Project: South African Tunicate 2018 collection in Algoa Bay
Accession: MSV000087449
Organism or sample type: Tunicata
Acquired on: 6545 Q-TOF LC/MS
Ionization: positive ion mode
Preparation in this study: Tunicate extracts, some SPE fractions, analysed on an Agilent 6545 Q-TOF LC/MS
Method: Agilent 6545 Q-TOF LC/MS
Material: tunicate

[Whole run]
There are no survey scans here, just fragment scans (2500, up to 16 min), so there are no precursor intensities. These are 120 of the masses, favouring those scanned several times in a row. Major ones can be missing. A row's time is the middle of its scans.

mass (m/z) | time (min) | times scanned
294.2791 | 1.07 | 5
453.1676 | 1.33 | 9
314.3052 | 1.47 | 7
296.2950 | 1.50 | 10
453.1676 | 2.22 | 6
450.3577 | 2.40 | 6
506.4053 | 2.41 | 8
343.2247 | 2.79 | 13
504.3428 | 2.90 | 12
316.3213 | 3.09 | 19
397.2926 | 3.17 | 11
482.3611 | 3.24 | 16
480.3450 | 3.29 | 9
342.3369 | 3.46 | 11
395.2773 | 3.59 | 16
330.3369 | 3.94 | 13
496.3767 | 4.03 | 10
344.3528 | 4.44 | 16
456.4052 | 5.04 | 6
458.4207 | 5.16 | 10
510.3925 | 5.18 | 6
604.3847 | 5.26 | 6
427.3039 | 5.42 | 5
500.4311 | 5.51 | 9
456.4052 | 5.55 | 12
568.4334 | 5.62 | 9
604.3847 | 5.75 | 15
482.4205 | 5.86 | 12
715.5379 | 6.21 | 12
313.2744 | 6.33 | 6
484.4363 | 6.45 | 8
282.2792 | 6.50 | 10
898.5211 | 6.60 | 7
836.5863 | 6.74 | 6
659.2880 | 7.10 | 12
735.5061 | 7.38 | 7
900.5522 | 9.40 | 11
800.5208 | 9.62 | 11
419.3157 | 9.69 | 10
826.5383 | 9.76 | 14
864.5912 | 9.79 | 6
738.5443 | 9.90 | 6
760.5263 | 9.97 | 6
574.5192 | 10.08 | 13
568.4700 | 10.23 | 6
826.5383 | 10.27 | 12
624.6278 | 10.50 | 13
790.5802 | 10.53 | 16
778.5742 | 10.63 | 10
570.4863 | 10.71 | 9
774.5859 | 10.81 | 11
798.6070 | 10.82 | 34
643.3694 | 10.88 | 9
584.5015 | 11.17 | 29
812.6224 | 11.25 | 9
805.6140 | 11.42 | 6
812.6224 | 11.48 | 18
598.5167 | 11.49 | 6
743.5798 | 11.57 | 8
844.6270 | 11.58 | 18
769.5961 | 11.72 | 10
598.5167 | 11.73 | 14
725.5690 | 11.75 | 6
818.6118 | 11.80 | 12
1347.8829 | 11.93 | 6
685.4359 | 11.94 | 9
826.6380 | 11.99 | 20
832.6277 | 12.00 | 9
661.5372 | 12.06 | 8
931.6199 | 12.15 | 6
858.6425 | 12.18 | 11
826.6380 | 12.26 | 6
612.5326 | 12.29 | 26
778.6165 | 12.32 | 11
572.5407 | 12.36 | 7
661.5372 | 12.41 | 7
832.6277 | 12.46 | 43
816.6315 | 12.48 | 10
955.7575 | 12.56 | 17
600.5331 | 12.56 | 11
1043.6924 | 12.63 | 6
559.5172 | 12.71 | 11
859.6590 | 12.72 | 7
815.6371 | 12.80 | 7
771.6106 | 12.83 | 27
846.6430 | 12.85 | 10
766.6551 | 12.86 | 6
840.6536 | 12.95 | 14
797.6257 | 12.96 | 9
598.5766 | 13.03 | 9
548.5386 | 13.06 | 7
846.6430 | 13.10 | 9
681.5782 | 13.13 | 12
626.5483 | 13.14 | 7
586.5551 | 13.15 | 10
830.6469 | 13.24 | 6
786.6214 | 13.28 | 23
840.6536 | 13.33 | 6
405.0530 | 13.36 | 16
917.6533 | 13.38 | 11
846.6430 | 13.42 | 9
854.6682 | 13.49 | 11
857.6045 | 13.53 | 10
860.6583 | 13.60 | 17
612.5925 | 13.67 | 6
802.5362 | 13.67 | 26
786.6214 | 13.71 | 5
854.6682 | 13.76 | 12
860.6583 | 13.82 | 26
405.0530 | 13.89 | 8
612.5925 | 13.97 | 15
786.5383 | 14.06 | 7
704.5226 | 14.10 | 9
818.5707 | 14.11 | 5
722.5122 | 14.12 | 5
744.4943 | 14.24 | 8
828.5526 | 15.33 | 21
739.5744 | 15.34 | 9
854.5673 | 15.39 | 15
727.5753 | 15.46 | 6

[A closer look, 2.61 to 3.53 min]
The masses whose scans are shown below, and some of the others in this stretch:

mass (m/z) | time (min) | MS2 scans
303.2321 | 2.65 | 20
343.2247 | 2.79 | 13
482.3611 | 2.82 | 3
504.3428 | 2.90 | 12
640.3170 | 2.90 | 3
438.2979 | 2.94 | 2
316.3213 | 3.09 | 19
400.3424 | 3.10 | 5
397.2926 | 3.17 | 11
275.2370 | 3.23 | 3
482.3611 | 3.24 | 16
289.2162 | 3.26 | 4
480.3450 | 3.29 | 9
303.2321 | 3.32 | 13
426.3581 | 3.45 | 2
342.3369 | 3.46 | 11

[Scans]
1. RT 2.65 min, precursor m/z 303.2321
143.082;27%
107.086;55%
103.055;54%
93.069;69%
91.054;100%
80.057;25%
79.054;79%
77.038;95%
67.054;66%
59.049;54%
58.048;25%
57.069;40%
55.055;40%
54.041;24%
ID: Composition C20H31O2+; not identified further.
Peak formulas, by exact mass: 55.055 C4H7+ | 59.049 C3H7O+ | 67.054 C5H7+ | 77.038 C6H5+ | 79.054 C6H7+ | 91.054 C7H7+ | 103.055 C8H7+ | 107.086 C8H11+
Ranked candidates for C20H30O2 [M+H]+: Mibolerone, CC1CC2=CC(=O)CCC2C2CCC3(C)C(CCC3(C)O)C12, p=0.10 | not listed, p=0.90

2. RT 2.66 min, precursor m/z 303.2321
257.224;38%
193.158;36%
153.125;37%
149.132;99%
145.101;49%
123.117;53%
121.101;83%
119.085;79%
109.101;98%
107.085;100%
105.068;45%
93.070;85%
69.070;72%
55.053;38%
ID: Composition C20H31O2+; not identified further.
Peak formulas, by exact mass: 55.053 C4H7+ | 69.070 C5H9+ | 93.070 C7H9+ | 107.085 C8H11+ | 109.101 C8H13+ | 119.085 C9H11+ | 121.101 C9H13+ | 123.117 C9H15+ | 145.101 C11H13+ | 149.132 C11H17+ | 193.158 C13H21O+

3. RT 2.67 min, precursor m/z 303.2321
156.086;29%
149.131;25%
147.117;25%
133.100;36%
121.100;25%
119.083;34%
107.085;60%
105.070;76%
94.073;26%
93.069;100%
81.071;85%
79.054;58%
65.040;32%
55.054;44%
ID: Composition C20H31O2+; not identified further.
Peak formulas, by exact mass: 55.054 C4H7+ | 79.054 C6H7+ | 93.069 C7H9+ | 105.070 C8H9+ | 107.085 C8H11+ | 133.100 C10H13+ | 147.117 C11H15+
Ranked candidates for C20H30O2 [M+H]+: Mibolerone, CC1CC2=CC(=O)CCC2C2CCC3(C)C(CCC3(C)O)C12, p=0.10 | C=CC1(C)C=C2CCC3C(C)(C(=O)O)CCCC3(C)C2CC1, p=0.04 | not listed, p=0.86

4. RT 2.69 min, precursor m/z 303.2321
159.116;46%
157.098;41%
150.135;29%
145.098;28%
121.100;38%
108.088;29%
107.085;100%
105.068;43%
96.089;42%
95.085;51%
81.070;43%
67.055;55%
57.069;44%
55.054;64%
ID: Composition C20H31O2+; not identified further.
Peak formulas, by exact mass: 55.054 C4H7+ | 57.069 C4H9+ | 81.070 C6H9+ | 95.085 C7H11+ | 107.085 C8H11+ | 159.116 C12H15+

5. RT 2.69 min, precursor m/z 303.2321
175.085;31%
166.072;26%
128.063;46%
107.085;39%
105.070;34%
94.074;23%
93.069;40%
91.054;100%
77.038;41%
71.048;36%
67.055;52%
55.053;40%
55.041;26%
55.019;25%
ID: Composition C20H31O2+; not identified further.
Peak formulas, by exact mass: 67.055 C5H7+ | 71.048 C4H7O+ | 77.038 C6H5+ | 91.054 C7H7+ | 93.069 C7H9+ | 105.070 C8H9+ | 107.085 C8H11+ | 128.063 C10H8+•

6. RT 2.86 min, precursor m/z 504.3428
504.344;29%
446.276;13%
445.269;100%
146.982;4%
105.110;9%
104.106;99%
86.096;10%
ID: Composition C24H52NNaO6P+; not identified further. Class: Glycerophospholipids.
Peak formulas, by exact mass: 86.096 C5H12N+ | 104.106 C5H14NO+ | 146.982 C2H5NaO4P+ | 445.269 C21H43NaO6P+ (C3H9N lost) | 504.344 C24H52NNaO6P+ (precursor)

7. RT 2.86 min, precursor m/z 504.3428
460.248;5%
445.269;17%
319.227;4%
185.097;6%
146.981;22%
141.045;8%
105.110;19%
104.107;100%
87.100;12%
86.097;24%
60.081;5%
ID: Composition C24H52NNaO6P+; not identified further. Class: Glycerophospholipids.
Peak formulas, by exact mass: 60.081 C3H10N+ | 86.097 C5H12N+ | 104.107 C5H14NO+ | 146.981 C2H5NaO4P+ | 185.097 C13H13O+ | 445.269 C21H43NaO6P+ (C3H9N lost)

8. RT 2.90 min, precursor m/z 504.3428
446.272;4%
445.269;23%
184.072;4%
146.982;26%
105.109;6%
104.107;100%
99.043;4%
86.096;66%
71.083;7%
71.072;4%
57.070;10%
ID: Composition C24H52NNaO6P+; not identified further. Class: Glycerophospholipids.
Peak formulas, by exact mass: 57.070 C4H9+ | 86.096 C5H12N+ | 99.043 C5H7O2+ | 104.107 C5H14NO+ | 146.982 C2H5NaO4P+ | 445.269 C21H43NaO6P+ (C3H9N lost)

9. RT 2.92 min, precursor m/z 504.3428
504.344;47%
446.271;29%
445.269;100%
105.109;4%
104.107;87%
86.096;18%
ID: Composition C24H52NNaO6P+; not identified further. Class: Glycerophospholipids.
Peak formulas, by exact mass: 86.096 C5H12N+ | 104.107 C5H14NO+ | 445.269 C21H43NaO6P+ (C3H9N lost) | 504.344 C24H52NNaO6P+ (precursor)

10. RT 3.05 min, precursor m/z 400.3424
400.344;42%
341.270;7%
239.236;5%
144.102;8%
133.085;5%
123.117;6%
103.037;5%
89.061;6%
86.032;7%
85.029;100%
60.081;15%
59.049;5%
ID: [M+H]+ of CAR 16:0, C23H45NO4 (rule-based lipid annotation). The spectrum gives chain length, not branching or attachment site.
Peak formulas, by exact mass: 59.049 C3H7O+ | 60.081 C3H10N+ | 85.029 C4H5O2+ | 123.117 C9H15+ | 144.102 C7H14NO2+ | 239.236 C16H31O+ | 341.270 C20H37O4+ (C3H9N lost) | 400.344 C23H46NO4+ (precursor)

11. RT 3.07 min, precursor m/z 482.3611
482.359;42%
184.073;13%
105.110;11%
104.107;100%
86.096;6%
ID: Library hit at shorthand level: LPC O-16:0 | C24H52NO6P | [M+H]+. Class: ether lysophosphatidylcholine.
Peak formulas, by exact mass: 86.096 C5H12N+ | 104.107 C5H14NO+ | 482.359 C24H53NO6P+ (precursor)

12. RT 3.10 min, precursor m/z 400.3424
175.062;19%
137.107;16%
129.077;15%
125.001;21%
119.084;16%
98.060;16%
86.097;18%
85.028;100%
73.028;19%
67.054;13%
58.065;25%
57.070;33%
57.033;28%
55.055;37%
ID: Composition C23H46NO4+; not identified further. Class: Fatty Acyls.
Peak formulas, by exact mass: 55.055 C4H7+ | 57.033 C3H5O+ | 57.070 C4H9+ | 58.065 C3H8N+ | 67.054 C5H7+ | 73.028 C3H5O2+ | 85.028 C4H5O2+ | 86.097 C5H12N+ | 98.060 C5H8NO+

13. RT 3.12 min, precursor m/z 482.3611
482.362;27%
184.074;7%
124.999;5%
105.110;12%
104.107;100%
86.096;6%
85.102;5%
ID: LPC O-16:0, C24H52NO6P, [M+H]+ (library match). The spectrum gives chain length, not branching or attachment site. Belongs to ether lysophosphatidylcholine.
Peak formulas, by exact mass: 86.096 C5H12N+ | 104.107 C5H14NO+ | 124.999 C2H6O4P+ | 482.362 C24H53NO6P+ (precursor)

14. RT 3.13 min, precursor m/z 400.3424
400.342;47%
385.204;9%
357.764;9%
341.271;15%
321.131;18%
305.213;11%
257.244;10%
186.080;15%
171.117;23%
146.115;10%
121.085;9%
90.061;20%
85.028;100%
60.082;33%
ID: Level 3: CAR 16:0 | C23H45NO4 | [M+H]+.
Peak formulas, by exact mass: 60.082 C3H10N+ | 85.028 C4H5O2+ | 121.085 C5H13O3+ | 171.117 C13H15+ | 400.342 C23H46NO4+ (precursor)

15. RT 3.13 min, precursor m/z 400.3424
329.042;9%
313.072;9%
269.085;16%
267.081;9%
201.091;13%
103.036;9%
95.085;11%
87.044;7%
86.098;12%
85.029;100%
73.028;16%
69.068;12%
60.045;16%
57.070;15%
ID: Composition C23H46NO4+; not identified further. Class: Fatty Acyls.
Peak formulas, by exact mass: 57.070 C4H9+ | 60.045 C2H6NO+ | 73.028 C3H5O2+ | 85.029 C4H5O2+ | 87.044 C4H7O2+ | 95.085 C7H11+

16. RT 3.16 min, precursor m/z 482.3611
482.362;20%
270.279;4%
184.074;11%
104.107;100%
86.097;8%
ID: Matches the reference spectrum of LPC O-16:0: C24H52NO6P, ion [M+H]+. Class: ether lysophosphatidylcholine.
Peak formulas, by exact mass: 86.097 C5H12N+ | 104.107 C5H14NO+ | 482.362 C24H53NO6P+ (precursor)

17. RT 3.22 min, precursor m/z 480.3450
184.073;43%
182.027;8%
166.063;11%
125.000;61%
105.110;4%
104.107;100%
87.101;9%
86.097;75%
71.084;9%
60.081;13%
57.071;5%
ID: Ion C24H51NO6P+, likely [M+H]+ of C24H50NO6P; structure open. Class: Glycerophospholipids.
Peak formulas, by exact mass: 60.081 C3H10N+ | 86.097 C5H12N+ | 104.107 C5H14NO+ | 125.000 C2H6O4P+ | 166.063 C5H13NO3P+

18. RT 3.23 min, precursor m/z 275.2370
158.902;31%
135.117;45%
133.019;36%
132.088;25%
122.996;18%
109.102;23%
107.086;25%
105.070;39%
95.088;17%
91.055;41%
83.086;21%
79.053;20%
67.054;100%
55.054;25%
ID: Composition C19H31O+; not identified further.
Peak formulas, by exact mass: 55.054 C4H7+ | 67.054 C5H7+ | 83.086 C6H11+ | 91.055 C7H7+ | 105.070 C8H9+ | 107.086 C8H11+ | 109.102 C8H13+ | 135.117 C10H15+
Ranked candidates: CC12CCCC1C1CCC3CC(=O)CCC3(C)C1CC2 as [M+H]+, p=0.12 | Androstane-3,17-diol, CC12CCC3C(CCC4CC(O)CCC43C)C1CCC2O as [M+H-H2O]+, p=0.06 | not listed, p=0.82

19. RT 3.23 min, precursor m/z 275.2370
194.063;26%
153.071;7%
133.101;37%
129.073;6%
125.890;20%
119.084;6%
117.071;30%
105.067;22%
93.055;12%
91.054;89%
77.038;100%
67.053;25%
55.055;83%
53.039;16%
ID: Composition C19H31O+; not identified further.
Peak formulas, by exact mass: 53.039 C4H5+ | 55.055 C4H7+ | 77.038 C6H5+ | 91.054 C7H7+ | 117.071 C9H9+ | 133.101 C10H13+

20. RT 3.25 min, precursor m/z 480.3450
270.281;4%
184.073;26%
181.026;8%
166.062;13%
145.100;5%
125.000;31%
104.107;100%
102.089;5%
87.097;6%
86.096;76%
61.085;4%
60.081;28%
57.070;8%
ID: Ion C24H51NO6P+, likely [M+H]+ of C24H50NO6P; structure open. Class: Glycerophospholipids.
Peak formulas, by exact mass: 57.070 C4H9+ | 60.081 C3H10N+ | 86.096 C5H12N+ | 104.107 C5H14NO+ | 125.000 C2H6O4P+ | 166.062 C5H13NO3P+ | 181.026 C5H10O5P+

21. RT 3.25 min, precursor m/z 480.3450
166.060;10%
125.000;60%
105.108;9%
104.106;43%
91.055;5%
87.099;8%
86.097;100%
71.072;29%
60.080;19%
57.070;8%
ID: Composition C24H51NO6P+; not identified further. Class: Glycerophospholipids.
Peak formulas, by exact mass: 57.070 C4H9+ | 60.080 C3H10N+ | 86.097 C5H12N+ | 91.055 C7H7+ | 104.106 C5H14NO+ | 125.000 C2H6O4P+

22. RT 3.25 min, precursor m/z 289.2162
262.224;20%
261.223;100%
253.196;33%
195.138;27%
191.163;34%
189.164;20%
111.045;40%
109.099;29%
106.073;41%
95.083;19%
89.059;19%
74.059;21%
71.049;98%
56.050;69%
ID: Composition C19H29O2+; not identified further.
Peak formulas, by exact mass: 71.049 C4H7O+ | 189.164 C14H21+ | 195.138 C12H19O2+ (C7H10 lost) | 253.196 C19H25+ (2 H2O lost) | 261.223 C18H29O+ (CO lost)

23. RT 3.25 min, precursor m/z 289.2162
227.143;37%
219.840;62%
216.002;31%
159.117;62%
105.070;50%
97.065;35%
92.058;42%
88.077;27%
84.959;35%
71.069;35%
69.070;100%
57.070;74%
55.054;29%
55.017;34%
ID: Composition C19H29O2+; not identified further.
Peak formulas, by exact mass: 55.017 C3H3O+ | 55.054 C4H7+ | 57.070 C4H9+ | 69.070 C5H9+ | 97.065 C6H9O+ | 105.070 C8H9+ | 159.117 C12H15+ | 227.143 C16H19O+

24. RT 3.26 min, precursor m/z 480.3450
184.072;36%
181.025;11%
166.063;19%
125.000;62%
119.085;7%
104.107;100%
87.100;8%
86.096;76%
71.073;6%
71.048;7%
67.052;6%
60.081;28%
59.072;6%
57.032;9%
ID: Ion C24H51NO6P+, likely [M+H]+ of C24H50NO6P; structure open. Class: Glycerophospholipids.
Peak formulas, by exact mass: 60.081 C3H10N+ | 86.096 C5H12N+ | 104.107 C5H14NO+ | 119.085 C9H11+ | 125.000 C2H6O4P+ | 166.063 C5H13NO3P+ | 181.025 C5H10O5P+

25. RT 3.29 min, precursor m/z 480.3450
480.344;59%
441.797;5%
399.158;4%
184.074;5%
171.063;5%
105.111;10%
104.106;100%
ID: Ion C24H51NO6P+, likely [M+H]+ of C24H50NO6P; structure open. Class: Glycerophospholipids.
Peak formulas, by exact mass: 104.106 C5H14NO+ | 480.344 C24H51NO6P+ (precursor)

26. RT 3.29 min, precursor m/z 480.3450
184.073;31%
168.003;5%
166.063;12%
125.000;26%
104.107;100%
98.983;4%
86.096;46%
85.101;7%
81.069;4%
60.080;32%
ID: Ion C24H51NO6P+, likely [M+H]+ of C24H50NO6P; structure open. Class: Glycerophospholipids.
Peak formulas, by exact mass: 60.080 C3H10N+ | 85.101 C6H13+ | 86.096 C5H12N+ | 98.983 H4O4P+ | 104.107 C5H14NO+ | 125.000 C2H6O4P+ | 166.063 C5H13NO3P+

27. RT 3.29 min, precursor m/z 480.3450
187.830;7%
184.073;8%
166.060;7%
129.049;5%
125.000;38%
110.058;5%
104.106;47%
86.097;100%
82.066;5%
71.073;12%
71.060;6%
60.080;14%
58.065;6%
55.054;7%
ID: Composition C24H51NO6P+; not identified further. Class: Glycerophospholipids.
Peak formulas, by exact mass: 55.054 C4H7+ | 58.065 C3H8N+ | 60.080 C3H10N+ | 82.066 C5H8N+ | 86.097 C5H12N+ | 104.106 C5H14NO+ | 125.000 C2H6O4P+

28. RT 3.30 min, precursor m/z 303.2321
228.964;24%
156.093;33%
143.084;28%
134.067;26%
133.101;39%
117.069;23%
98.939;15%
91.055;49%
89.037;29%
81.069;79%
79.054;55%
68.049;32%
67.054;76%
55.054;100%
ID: Composition C20H31O2+; not identified further.
Peak formulas, by exact mass: 55.054 C4H7+ | 67.054 C5H7+ | 79.054 C6H7+ | 81.069 C6H9+ | 91.055 C7H7+ | 117.069 C9H9+ | 133.101 C10H13+ | 156.093 C12H12+•

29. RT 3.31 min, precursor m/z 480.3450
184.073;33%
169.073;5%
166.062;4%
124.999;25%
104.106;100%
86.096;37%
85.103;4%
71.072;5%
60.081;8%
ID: Composition C24H51NO6P+; not identified further. Class: Glycerophospholipids.
Peak formulas, by exact mass: 60.081 C3H10N+ | 86.096 C5H12N+ | 104.106 C5H14NO+ | 124.999 C2H6O4P+ | 166.062 C5H13NO3P+

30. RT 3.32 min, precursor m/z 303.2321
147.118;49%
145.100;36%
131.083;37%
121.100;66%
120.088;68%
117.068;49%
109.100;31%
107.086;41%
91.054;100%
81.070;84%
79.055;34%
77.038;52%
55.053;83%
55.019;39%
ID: Composition C20H31O2+; not identified further.
Peak formulas, by exact mass: 55.019 C3H3O+ | 55.053 C4H7+ | 77.038 C6H5+ | 79.055 C6H7+ | 81.070 C6H9+ | 91.054 C7H7+ | 107.086 C8H11+ | 109.100 C8H13+ | 121.100 C9H13+ | 145.100 C11H13+

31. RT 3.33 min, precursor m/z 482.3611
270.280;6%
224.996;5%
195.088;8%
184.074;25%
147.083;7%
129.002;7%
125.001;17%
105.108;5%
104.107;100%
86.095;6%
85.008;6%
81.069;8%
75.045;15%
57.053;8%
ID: [M+H]+ of C24H52NO6P. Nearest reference: LPC O-16:0; the fit is partial. (ether lysophosphatidylcholine).
Peak formulas, by exact mass: 86.095 C5H12N+ | 104.107 C5H14NO+ | 125.001 C2H6O4P+

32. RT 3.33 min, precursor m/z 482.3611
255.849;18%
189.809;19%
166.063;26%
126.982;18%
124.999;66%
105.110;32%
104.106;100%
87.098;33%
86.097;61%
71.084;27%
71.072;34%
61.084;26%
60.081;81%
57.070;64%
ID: Composition C24H53NO6P+; not identified further. Class: Glycerophospholipids.
Peak formulas, by exact mass: 57.070 C4H9+ | 60.081 C3H10N+ | 86.097 C5H12N+ | 104.106 C5H14NO+ | 124.999 C2H6O4P+ | 166.063 C5H13NO3P+

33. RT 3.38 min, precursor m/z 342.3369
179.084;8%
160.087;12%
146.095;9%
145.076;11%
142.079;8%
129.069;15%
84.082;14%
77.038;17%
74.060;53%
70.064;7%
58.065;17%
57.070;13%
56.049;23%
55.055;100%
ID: Composition C21H44NO2+; not identified further.
Peak formulas, by exact mass: 55.055 C4H7+ | 56.049 C3H6N+ | 57.070 C4H9+ | 58.065 C3H8N+ | 70.064 C4H8N+ | 74.060 C3H8NO+ | 77.038 C6H5+ | 84.082 C5H10N+

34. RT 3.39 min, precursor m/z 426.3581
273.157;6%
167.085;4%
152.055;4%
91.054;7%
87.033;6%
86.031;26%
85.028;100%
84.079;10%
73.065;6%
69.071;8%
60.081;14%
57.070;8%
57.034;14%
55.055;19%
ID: C25H47NO4, [M+H]+: CAR 18:1 or an isomer (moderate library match). Double-bond position and branching are not determined. Class: acylcarnitine.
Peak formulas, by exact mass: 55.055 C4H7+ | 57.034 C3H5O+ | 57.070 C4H9+ | 60.081 C3H10N+ | 85.028 C4H5O2+

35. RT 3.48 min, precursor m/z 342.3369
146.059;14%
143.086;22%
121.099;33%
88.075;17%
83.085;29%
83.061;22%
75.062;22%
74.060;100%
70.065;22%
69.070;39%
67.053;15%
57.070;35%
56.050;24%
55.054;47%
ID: Composition C21H44NO2+; not identified further.
Peak formulas, by exact mass: 55.054 C4H7+ | 57.070 C4H9+ | 69.070 C5H9+ | 83.085 C6H11+

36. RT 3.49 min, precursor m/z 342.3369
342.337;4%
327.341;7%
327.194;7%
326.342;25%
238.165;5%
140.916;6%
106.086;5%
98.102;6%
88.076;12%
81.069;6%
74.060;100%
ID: Best ion formula, uncertain: C21H44NO2+.
Peak formulas, by exact mass: 74.060 C3H8NO+ | 88.076 C4H10NO+ | 106.086 C4H12NO2+ | 342.337 C21H44NO2+ (precursor)

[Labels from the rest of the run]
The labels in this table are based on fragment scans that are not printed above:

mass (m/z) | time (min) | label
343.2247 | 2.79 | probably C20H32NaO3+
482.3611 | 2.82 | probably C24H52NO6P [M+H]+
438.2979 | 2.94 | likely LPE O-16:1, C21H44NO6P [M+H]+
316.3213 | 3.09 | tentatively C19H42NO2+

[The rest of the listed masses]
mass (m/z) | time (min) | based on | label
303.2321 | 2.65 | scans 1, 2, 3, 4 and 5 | C20H31O2+
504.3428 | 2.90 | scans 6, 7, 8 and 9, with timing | probably [M+Na]+ of the molecule that gives 482.3611 (C24H52NO6P)
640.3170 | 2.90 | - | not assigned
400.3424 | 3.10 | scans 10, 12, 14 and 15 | CAR 16:0, C23H45NO4 [M+H]+
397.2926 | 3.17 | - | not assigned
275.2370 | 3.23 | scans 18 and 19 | C19H31O+
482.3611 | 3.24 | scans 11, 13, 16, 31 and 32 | putatively LPC O-16:0, C24H52NO6P [M+H]+
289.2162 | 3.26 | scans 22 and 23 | C19H29O2+
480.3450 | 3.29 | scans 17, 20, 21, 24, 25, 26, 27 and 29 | probably C24H50NO6P [M+H]+
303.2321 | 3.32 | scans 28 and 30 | C20H31O2+
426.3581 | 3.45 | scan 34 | tentatively CAR 18:1 or an isomer, C25H47NO4 [M+H]+
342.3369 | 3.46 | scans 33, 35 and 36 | C21H44NO2+

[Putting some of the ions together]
- At 2.82 min, 2 masses probably come from one molecule, C24H52NO6P: 482.3611 [M+H]+ and 504.3428 [M+Na]+.